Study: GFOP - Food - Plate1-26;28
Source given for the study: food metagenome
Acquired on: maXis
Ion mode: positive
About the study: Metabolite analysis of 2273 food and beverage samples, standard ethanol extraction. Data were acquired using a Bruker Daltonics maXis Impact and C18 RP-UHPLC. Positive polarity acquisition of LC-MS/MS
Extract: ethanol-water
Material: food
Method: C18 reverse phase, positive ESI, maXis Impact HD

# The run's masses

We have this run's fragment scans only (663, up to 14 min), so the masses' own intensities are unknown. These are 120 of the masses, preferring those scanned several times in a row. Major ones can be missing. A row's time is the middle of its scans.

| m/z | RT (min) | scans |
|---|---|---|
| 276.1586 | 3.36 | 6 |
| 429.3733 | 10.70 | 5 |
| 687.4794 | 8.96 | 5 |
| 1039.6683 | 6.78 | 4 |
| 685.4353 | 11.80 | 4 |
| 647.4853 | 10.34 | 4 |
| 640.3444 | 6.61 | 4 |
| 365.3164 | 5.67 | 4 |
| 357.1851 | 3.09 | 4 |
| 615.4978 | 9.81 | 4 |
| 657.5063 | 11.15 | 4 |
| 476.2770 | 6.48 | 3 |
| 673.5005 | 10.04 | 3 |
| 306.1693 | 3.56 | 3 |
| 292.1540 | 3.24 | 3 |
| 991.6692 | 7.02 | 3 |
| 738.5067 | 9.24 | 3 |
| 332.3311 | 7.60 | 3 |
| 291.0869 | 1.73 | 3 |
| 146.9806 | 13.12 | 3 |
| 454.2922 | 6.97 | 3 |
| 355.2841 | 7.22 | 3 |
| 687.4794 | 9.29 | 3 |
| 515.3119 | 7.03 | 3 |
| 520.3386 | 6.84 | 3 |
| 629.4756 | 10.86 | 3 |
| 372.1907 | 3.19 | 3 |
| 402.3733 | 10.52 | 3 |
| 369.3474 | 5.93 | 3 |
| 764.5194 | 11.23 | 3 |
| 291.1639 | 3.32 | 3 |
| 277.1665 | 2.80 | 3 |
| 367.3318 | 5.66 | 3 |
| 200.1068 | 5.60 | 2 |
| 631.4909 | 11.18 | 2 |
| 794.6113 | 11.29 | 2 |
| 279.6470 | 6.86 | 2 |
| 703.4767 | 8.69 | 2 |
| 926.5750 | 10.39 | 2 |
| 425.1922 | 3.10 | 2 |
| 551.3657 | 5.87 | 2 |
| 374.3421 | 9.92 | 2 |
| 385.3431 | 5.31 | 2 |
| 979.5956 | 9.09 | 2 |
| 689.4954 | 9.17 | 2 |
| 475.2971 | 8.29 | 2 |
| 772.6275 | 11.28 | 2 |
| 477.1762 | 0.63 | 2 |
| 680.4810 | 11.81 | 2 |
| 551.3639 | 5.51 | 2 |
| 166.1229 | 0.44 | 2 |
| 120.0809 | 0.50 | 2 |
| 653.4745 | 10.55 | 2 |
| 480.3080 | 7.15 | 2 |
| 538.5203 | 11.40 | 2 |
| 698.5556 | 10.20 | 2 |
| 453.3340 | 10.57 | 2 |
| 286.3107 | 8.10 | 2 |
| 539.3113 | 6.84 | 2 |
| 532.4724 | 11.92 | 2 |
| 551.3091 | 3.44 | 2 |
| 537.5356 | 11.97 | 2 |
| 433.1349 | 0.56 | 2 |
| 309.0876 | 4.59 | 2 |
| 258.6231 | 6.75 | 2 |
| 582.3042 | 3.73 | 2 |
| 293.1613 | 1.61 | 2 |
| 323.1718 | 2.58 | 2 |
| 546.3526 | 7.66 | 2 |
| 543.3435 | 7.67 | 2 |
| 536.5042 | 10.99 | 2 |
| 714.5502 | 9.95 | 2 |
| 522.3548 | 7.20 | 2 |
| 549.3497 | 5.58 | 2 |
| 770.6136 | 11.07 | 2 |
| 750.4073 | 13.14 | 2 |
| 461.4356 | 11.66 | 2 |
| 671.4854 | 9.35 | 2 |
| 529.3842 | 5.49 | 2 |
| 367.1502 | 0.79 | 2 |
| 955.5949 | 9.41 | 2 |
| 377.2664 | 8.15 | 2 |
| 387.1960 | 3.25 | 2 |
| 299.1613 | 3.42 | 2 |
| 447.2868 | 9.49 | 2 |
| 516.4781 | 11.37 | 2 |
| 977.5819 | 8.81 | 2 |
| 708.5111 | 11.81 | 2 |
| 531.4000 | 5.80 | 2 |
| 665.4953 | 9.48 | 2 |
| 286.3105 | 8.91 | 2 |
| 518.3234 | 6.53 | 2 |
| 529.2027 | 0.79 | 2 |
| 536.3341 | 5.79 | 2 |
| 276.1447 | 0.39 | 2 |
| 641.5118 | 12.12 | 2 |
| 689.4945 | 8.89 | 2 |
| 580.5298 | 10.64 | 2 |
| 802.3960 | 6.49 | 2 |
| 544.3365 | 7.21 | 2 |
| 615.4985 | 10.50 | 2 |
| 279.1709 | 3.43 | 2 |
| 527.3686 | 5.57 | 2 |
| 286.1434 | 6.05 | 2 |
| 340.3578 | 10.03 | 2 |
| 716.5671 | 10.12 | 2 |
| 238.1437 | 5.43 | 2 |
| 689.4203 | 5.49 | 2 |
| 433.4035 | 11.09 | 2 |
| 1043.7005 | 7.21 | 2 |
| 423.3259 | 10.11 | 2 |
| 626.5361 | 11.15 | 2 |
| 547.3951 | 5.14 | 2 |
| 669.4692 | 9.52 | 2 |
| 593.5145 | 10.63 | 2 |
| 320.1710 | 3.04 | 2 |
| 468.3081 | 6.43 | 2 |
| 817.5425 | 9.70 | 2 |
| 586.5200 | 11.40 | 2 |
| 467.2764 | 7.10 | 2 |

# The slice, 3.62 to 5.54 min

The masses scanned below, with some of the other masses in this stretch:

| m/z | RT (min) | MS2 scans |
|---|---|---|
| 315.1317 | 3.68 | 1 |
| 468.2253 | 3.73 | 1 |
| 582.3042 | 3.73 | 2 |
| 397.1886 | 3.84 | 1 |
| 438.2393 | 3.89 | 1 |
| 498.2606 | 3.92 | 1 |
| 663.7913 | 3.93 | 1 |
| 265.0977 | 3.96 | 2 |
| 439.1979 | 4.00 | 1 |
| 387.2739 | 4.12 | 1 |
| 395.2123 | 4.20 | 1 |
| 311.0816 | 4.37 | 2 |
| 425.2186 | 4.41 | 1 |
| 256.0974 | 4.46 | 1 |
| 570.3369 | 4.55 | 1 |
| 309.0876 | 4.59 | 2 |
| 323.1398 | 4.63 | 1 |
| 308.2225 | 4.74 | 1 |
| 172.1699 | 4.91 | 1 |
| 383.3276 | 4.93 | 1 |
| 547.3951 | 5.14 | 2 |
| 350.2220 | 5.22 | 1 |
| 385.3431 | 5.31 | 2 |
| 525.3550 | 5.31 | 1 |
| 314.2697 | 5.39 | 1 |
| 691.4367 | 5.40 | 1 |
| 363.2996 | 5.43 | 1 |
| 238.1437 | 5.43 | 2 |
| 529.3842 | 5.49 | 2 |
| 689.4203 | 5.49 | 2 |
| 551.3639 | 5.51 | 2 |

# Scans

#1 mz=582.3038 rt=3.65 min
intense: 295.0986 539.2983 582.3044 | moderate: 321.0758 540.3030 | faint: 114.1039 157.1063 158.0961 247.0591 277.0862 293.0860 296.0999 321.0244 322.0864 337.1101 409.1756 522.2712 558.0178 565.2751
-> C29H40N7O6+; most likely C29H39N7O6 as [M+H]+. No structure assigned. (p = 0.78).
Ranked candidates for C29H39N7O6 [M+H]+:
  COc1cc(C2Oc3ccc(C=CC(=O)NCCCCNC(N)=O)cc3C2C(=O)NCCCCNC(=N)N)ccc1O (in silico): 17%
  other: 83%
Peak formulas, by exact mass:
  158.0961 = C11H12N+
  247.0591 = C13H11O5+
  277.0862 = C18H13O3+
  295.0986 = C19H11N4+
  321.0758 = C19H13O5+
  409.1756 = C23H25N2O5+
  522.2712 = C28H36N5O5+ (loss of CH4N2O)
  539.2983 = C28H39N6O5+ (loss of HNCO)
  565.2751 = C29H37N6O6+ (loss of NH3)
  582.3044 = precursor

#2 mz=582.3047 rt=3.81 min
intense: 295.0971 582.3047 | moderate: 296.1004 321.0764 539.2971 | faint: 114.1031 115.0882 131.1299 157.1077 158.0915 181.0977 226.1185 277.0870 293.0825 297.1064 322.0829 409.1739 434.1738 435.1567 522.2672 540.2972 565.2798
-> C29H40N7O6+; most likely C29H39N7O6 as [M+H]+. No structure assigned. (p = 0.79).
Ranked candidates for C29H39N7O6 [M+H]+:
  COc1cc(C2Oc3ccc(C=CC(=O)NCCCCNC(N)=O)cc3C2C(=O)NCCCCNC(=N)N)ccc1O (in silico): 17%
  other: 83%
Peak formulas, by exact mass:
  114.1031 = C5H12N3+
  131.1299 = C5H15N4+
  157.1077 = C6H13N4O+
  226.1185 = C10H16N3O3+
  277.0870 = C18H13O3+
  321.0764 = C19H13O5+
  322.0829 = C17H12N3O4+
  435.1567 = C24H23N2O6+
  539.2971 = C28H39N6O5+ (loss of HNCO)
  582.3047 = precursor

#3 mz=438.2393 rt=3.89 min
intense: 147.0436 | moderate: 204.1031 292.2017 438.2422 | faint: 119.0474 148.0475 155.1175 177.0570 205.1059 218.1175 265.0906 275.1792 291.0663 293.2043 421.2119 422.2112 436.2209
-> The ion is C25H32N3O4+. (p = 1.00).
Peak formulas, by exact mass:
  147.0436 = C9H7O2+
  155.1175 = C8H15N2O+
  204.1031 = C12H14NO2+
  218.1175 = C13H16NO2+
  275.1792 = C21H23+
  292.2017 = C16H26N3O2+
  421.2119 = C25H29N2O4+ (loss of NH3)
  438.2422 = precursor

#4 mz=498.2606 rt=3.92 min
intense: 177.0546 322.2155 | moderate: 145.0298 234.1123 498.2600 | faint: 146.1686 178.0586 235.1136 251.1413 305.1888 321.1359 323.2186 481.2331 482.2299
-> The ion is C27H36N3O6+. (p = 1.00).
Peak formulas, by exact mass:
  177.0546 = C10H9O3+
  234.1123 = C13H16NO3+
  322.2155 = C22H28NO+
  481.2331 = C27H33N2O6+ (loss of NH3)
  482.2299 = C26H32N3O6+ (loss of CH4)
  498.2600 = precursor

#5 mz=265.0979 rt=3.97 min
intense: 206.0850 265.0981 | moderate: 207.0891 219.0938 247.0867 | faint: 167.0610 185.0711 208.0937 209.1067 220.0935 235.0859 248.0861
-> [M+H]+ of C16H12N2O2, probably Perlolyrine, OCc1ccc(-c2nccc3c2[nH]c2ccccc23)o1. (p = 0.74).
Ranked candidates for C16H12N2O2 [M+H]+:
  Perlolyrine, OCc1ccc(-c2nccc3c2[nH]c2ccccc23)o1: 74%
  other: 26%
Peak formulas, by exact mass:
  167.0610 = C11H7N2+ from *c1nccc2c1[nH]c1ccccc12
  185.0711 = C11H9N2O+ (loss of C5H4O)
  206.0850 = C14H10N2+•
  209.1067 = C14H13N2+ (loss of C2O2)
  235.0859 = C15H11N2O+ (loss of CH2O)
  247.0867 = C16H11N2O+ (loss of H2O)
  265.0981 = precursor

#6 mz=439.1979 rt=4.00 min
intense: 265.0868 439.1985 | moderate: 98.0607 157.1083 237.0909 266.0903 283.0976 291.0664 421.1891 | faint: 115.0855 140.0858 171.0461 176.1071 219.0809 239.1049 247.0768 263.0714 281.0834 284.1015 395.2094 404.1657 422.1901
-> Tentatively NC(N)=NCCCCNC(=O)C1c2cc(C=CC(=O)O)ccc2OC1c1ccc(O)cc1 or a related isomer (C23H26N4O5, [M+H]+). (p = 0.51).
Ranked candidates for C23H26N4O5 [M+H]+:
  NC(N)=NCCCCNC(=O)C1c2cc(C=CC(=O)O)ccc2OC1c1ccc(O)cc1: 38%
  NC(N)=NCCCCNC(=O)C=Cc1ccc2c(c1)C(C(=O)O)C(c1ccc(O)cc1)O2: 7%
  N=C(N)NCCCCNC(=O)C1C(=Cc2ccc(O)cc2)C(=O)OC1c1ccc(O)cc1 (in silico): 3%
  other: 52%
Peak formulas, by exact mass:
  98.0607 = C5H8NO+
  157.1083 = C6H13N4O+
  176.1071 = C11H14NO+
  219.0809 = C16H11O+
  237.0909 = C16H13O2+
  239.1049 = C14H13N3O+•
  247.0768 = C17H11O2+
  263.0714 = C17H11O3+
  265.0868 = C17H13O3+
  283.0976 = C17H15O4+
  291.0664 = C18H11O4+
  395.2094 = C22H27N4O3+ (loss of CO2)
  421.1891 = C23H25N4O4+ (loss of H2O)
  439.1985 = precursor

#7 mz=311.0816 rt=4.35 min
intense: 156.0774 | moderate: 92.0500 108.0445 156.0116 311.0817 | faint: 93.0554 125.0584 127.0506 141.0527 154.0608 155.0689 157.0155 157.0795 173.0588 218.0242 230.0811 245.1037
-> [M+H]+ of C12H14N4O4S, probably Sulfadimethoxine, COc1cc(NS(=O)(=O)c2ccc(N)cc2)nc(OC)n1. (p = 0.79).
Ranked candidates for C12H14N4O4S [M+H]+:
  Sulfadimethoxine, COc1cc(NS(=O)(=O)c2ccc(N)cc2)nc(OC)n1: 79%
  sulphamoprine, COc1cc(OC)nc(NS(=O)(=O)c2ccc(N)cc2)n1: 9%
  Sulfadoxine, COc1ncnc(NS(=O)(=O)c2ccc(N)cc2)c1OC: 5%
  other: 7%
Peak formulas, by exact mass:
  92.0500 = C6H6N+ from *c1ccc(N)cc1
  108.0445 = C6H6NO+
  154.0608 = C6H8N3O2+ from *Nc1cc(OC)nc(OC)n1
  156.0116 = C6H6NO2S+ from *S(=O)(=O)c1ccc(N)cc1
  156.0774 = C6H10N3O2+ from *Nc1cc(OC)nc(OC)n1
  218.0242 = C6H8N3O4S+ from *S(=O)(=O)Nc1cc(OC)nc(OC)n1
  245.1037 = C12H13N4O2+ (loss of H2O2S)
  311.0817 = precursor

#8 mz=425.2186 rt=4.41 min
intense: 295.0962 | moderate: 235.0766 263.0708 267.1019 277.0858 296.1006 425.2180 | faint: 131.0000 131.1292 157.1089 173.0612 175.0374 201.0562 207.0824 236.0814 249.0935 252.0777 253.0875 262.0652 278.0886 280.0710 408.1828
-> C23H29N4O4+; most likely C23H28N4O4 as [M+H]+. No structure assigned. (p = 0.86).
Peak formulas, by exact mass:
  131.1292 = C5H15N4+
  157.1089 = C6H13N4O+
  235.0766 = C16H11O2+
  252.0777 = C14H10N3O2+
  263.0708 = C17H11O3+
  267.1019 = C17H15O3+
  277.0858 = C18H13O3+
  280.0710 = C15H10N3O3+
  295.0962 = C18H15O4+
  425.2180 = precursor

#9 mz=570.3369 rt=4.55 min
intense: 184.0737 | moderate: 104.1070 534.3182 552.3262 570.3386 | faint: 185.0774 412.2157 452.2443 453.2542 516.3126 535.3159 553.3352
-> Tentatively the lipid LPC 18:1;O3 (C26H52NO10P, [M+H]+). (p = 0.91).
Peak formulas, by exact mass:
  104.1070 = C5H14NO+
  184.0737 = C5H15NO4P+
  534.3182 = C26H49NO8P+ (loss of 2 H2O)
  570.3386 = precursor

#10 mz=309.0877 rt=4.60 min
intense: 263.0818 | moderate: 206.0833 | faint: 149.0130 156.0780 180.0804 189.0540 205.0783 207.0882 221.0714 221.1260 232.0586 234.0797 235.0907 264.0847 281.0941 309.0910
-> [M+H]+ of C17H12N2O4, probably Flazin, O=C(O)c1cc2c([nH]c3ccccc32)c(-c2ccc(CO)o2)n1. (p = 0.81).
Ranked candidates for C17H12N2O4 [M+H]+:
  Flazin, O=C(O)c1cc2c([nH]c3ccccc32)c(-c2ccc(CO)o2)n1: 81%
  other: 19%
Peak formulas, by exact mass:
  180.0804 = C13H10N+
  206.0833 = C14H10N2+•
  221.0714 = C14H9N2O+ (loss of C3H4O3)
  263.0818 = C16H11N2O2+ (loss of CH2O2)

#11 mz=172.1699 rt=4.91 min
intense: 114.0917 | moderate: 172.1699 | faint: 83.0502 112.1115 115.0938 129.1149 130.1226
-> C10H22NO+; most likely C10H21NO as [M+H]+. No structure assigned. (p = 0.98).
Ranked candidates for C10H21NO [M+H]+:
  WS-23, CNC(=O)C(C)(C(C)C)C(C)C: 44%
  other: 56%
Peak formulas, by exact mass:
  112.1115 = C7H14N+ (loss of C3H8O)
  114.0917 = C6H12NO+ (loss of C4H10)
  130.1226 = C7H16NO+ (loss of C3H6)
  172.1699 = precursor

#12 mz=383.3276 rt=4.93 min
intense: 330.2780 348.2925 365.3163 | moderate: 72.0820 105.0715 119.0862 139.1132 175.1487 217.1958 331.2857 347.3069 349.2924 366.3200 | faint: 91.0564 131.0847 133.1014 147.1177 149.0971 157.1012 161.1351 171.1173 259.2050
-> C22H43N2O3+; most likely C22H42N2O3 as [M+H]+. No structure assigned. (p = 0.96).
Peak formulas, by exact mass:
  119.0862 = C9H11+
  131.0847 = C10H11+
  133.1014 = C10H13+
  147.1177 = C11H15+
  149.0971 = C10H13O+
  157.1012 = C12H13+
  171.1173 = C13H15+
  175.1487 = C13H19+
  330.2780 = C22H36NO+ (loss of 2 H2O + NH3)
  331.2857 = C22H37NO+•
  347.3069 = C22H39N2O+ (loss of 2 H2O)
  365.3163 = C22H41N2O2+ (loss of H2O)

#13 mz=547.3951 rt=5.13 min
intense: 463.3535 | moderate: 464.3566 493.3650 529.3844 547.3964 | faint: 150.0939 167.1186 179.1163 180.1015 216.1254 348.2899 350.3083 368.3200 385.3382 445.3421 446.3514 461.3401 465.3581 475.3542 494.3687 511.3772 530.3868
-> C28H55N2O8+; most likely C28H54N2O8 as [M+H]+. No structure assigned. (p = 0.90).
Peak formulas, by exact mass:
  167.1186 = C9H15N2O+
  180.1015 = C10H14NO2+
  445.3421 = C27H45N2O3+
  461.3401 = C27H45N2O4+
  463.3535 = C27H47N2O4+
  475.3542 = C28H47N2O4+
  493.3650 = C28H49N2O5+ (loss of 3 H2O)
  511.3772 = C28H51N2O6+ (loss of 2 H2O)
  529.3844 = C28H53N2O7+ (loss of H2O)
  547.3964 = precursor

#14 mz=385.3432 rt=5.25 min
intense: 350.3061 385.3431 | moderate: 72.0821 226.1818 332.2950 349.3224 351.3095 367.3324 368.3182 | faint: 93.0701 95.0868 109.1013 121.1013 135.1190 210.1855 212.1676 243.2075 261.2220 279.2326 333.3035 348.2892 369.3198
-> C22H45N2O3+; most likely C22H44N2O3 as [M+H]+. No structure assigned. (p = 0.98).
Peak formulas, by exact mass:
  93.0701 = C7H9+
  109.1013 = C8H13+
  121.1013 = C9H13+
  210.1855 = C13H24NO+
  243.2075 = C13H27N2O2+
  332.2950 = C22H38NO+ (loss of 2 H2O + NH3)
  349.3224 = C22H41N2O+ (loss of 2 H2O)
  350.3061 = C22H40NO2+ (loss of H2O + NH3)
  367.3324 = C22H43N2O2+ (loss of H2O)
  385.3431 = precursor

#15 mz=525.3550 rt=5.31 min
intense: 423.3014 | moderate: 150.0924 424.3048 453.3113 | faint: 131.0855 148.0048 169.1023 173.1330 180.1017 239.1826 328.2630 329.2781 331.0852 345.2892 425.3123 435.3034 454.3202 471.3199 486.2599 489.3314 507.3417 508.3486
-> C28H49N2O7+; most likely C28H48N2O7 as [M+H]+. No structure assigned. (p = 0.77).
Peak formulas, by exact mass:
  173.1330 = C13H17+
  180.1017 = C10H14NO2+
  328.2630 = C22H34NO+
  329.2781 = C18H37N2O3+
  345.2892 = C22H37N2O+
  423.3014 = C27H39N2O2+
  425.3123 = C24H43NO5+•
  453.3113 = C28H41N2O3+
  471.3199 = C28H43N2O4+ (loss of 3 H2O)
  489.3314 = C28H45N2O5+ (loss of 2 H2O)
  507.3417 = C28H47N2O6+ (loss of H2O)

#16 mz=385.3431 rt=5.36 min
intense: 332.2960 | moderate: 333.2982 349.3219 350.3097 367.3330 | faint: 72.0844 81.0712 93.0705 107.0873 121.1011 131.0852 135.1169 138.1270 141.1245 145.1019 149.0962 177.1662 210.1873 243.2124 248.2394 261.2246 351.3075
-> Ion formula probably C22H45N2O3+. (p = 0.86).
Peak formulas, by exact mass:
  93.0705 = C7H9+
  121.1011 = C9H13+
  131.0852 = C10H11+
  135.1169 = C10H15+
  138.1270 = C9H16N+
  145.1019 = C11H13+
  149.0962 = C10H13O+
  332.2960 = C22H38NO+ (loss of 2 H2O + NH3)
  349.3219 = C22H41N2O+ (loss of 2 H2O)
  367.3330 = C22H43N2O2+ (loss of H2O)

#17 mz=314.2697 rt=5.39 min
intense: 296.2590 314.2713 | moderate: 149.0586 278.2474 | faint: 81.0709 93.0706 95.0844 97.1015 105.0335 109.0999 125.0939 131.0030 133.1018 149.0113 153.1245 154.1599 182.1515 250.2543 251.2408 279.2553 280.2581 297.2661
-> Neutral losses: H2O to 296.2590. Low-mass fragments fit 97.1015 C7H13+, 93.0706 C7H9+.

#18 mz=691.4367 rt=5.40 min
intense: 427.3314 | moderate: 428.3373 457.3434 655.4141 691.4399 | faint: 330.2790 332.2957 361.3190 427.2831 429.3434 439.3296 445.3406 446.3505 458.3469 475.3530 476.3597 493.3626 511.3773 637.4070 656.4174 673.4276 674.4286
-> Neutral losses: H2O to 673.4276, 2 H2O to 655.4141.

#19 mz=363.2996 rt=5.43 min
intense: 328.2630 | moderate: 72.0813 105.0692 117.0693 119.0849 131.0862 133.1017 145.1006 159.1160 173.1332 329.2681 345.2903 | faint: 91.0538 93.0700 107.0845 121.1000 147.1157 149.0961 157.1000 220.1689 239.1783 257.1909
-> Tentatively the lipid FA 18:4;O amide of putrescine (C22H38N2O2, [M+H]+). (p = 0.76).
Peak formulas, by exact mass:
  72.0813 = C4H10N+
  91.0538 = C7H7+
  93.0700 = C7H9+
  105.0692 = C8H9+
  117.0693 = C9H9+
  119.0849 = C9H11+
  131.0862 = C10H11+
  133.1017 = C10H13+
  145.1006 = C11H13+
  149.0961 = C10H13O+
  159.1160 = C12H15+
  173.1332 = C13H17+
  220.1689 = C14H22NO+
  328.2630 = C22H34NO+ (loss of H2O + NH3)
  345.2903 = C22H37N2O+ (loss of H2O)

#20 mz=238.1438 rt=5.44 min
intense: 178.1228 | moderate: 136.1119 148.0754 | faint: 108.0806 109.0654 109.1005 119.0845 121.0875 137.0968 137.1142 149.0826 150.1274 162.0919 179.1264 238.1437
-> C13H20NO3+; most likely C13H19NO3 as [M+H]+. No structure assigned. (p = 0.88).
Peak formulas, by exact mass:
  109.0654 = C7H9O+
  136.1119 = C9H14N+
  137.0968 = C9H13O+
  148.0754 = C9H10NO+ (loss of C4H10O2)
  150.1274 = C10H16N+ (loss of C3H4O3)
  162.0919 = C10H12NO+ (loss of C3H8O2)
  178.1228 = C11H16NO+ (loss of C2H4O2)
  238.1437 = precursor

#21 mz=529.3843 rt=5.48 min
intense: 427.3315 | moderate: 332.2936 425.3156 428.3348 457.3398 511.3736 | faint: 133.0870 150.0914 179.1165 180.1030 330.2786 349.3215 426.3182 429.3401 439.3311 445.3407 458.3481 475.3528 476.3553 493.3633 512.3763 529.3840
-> Ion formula probably C28H53N2O7+. (p = 0.69).
Peak formulas, by exact mass:
  150.0914 = C9H12NO+
  180.1030 = C10H14NO2+
  332.2936 = C22H38NO+
  349.3215 = C22H41N2O+
  425.3156 = C27H41N2O2+
  427.3315 = C27H43N2O2+
  439.3311 = C28H43N2O2+
  445.3407 = C27H45N2O3+
  458.3481 = C25H48NO6+ (loss of C3H5NO)
  475.3528 = C28H47N2O4+ (loss of 3 H2O)
  493.3633 = C28H49N2O5+ (loss of 2 H2O)
  511.3736 = C28H51N2O6+ (loss of H2O)
  529.3840 = precursor

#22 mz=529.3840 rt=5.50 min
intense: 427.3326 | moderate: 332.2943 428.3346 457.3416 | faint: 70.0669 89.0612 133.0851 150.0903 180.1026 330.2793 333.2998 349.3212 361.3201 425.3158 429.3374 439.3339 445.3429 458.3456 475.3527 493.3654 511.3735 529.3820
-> Ion formula probably C28H53N2O7+. (p = 0.69).
Peak formulas, by exact mass:
  180.1026 = C10H14NO2+
  332.2943 = C22H38NO+
  349.3212 = C22H41N2O+
  361.3201 = C23H41N2O+
  425.3158 = C27H41N2O2+
  427.3326 = C27H43N2O2+
  439.3339 = C28H43N2O2+
  445.3429 = C27H45N2O3+
  457.3416 = C28H45N2O3+
  475.3527 = C28H47N2O4+ (loss of 3 H2O)
  493.3654 = C28H49N2O5+ (loss of 2 H2O)
  511.3735 = C28H51N2O6+ (loss of H2O)
  529.3820 = precursor

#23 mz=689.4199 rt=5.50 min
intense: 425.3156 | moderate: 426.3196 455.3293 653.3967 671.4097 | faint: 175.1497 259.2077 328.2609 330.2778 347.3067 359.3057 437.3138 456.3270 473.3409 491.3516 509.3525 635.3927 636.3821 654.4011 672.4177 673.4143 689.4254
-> Neutral losses: H2O to 671.4097, 2 H2O to 653.3967.

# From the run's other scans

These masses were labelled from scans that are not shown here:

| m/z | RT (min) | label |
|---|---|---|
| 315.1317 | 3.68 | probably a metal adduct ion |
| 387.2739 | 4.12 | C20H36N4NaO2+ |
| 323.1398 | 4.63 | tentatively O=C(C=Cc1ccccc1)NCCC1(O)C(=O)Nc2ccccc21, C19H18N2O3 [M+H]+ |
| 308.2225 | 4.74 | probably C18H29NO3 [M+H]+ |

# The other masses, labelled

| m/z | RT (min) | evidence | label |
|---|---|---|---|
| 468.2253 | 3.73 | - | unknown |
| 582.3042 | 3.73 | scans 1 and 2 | probably C29H39N7O6 [M+H]+ |
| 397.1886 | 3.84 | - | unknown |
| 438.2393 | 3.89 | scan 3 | C25H32N3O4+ |
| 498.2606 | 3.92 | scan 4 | C27H36N3O6+ |
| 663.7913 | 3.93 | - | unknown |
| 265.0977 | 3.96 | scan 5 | likely Perlolyrine, C16H12N2O2 [M+H]+ |
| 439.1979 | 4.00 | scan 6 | tentatively NC(N)=NCCCCNC(=O)C1c2cc(C=CC(=O)O)ccc2OC1c1ccc(O)cc1 or an isomer, C23H26N4O5 [M+H]+ |
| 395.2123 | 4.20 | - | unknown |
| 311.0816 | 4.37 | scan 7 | likely Sulfadimethoxine, C12H14N4O4S [M+H]+, often an added standard |
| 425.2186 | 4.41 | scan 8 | probably C23H28N4O4 [M+H]+ |
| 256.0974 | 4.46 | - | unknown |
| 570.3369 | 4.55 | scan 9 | tentatively LPC 18:1;O3, C26H52NO10P [M+H]+ |
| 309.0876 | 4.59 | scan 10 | likely Flazin, C17H12N2O4 [M+H]+ |
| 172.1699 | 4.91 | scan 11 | probably C10H21NO [M+H]+ |
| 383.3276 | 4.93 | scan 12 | probably C22H42N2O3 [M+H]+ |
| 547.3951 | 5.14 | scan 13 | probably C28H54N2O8 [M+H]+ |
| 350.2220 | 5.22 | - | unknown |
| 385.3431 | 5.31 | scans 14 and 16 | probably C22H44N2O3 [M+H]+ |
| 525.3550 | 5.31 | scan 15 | probably C28H48N2O7 [M+H]+ |
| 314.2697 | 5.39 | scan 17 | unknown |
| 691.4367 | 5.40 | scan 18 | unknown |
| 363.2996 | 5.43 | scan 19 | tentatively FA 18:4;O amide of putrescine, C22H38N2O2 [M+H]+ |
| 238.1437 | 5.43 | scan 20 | probably C13H19NO3 [M+H]+ |
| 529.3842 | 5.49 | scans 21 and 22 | tentatively C28H53N2O7+ |
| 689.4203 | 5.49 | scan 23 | unknown |
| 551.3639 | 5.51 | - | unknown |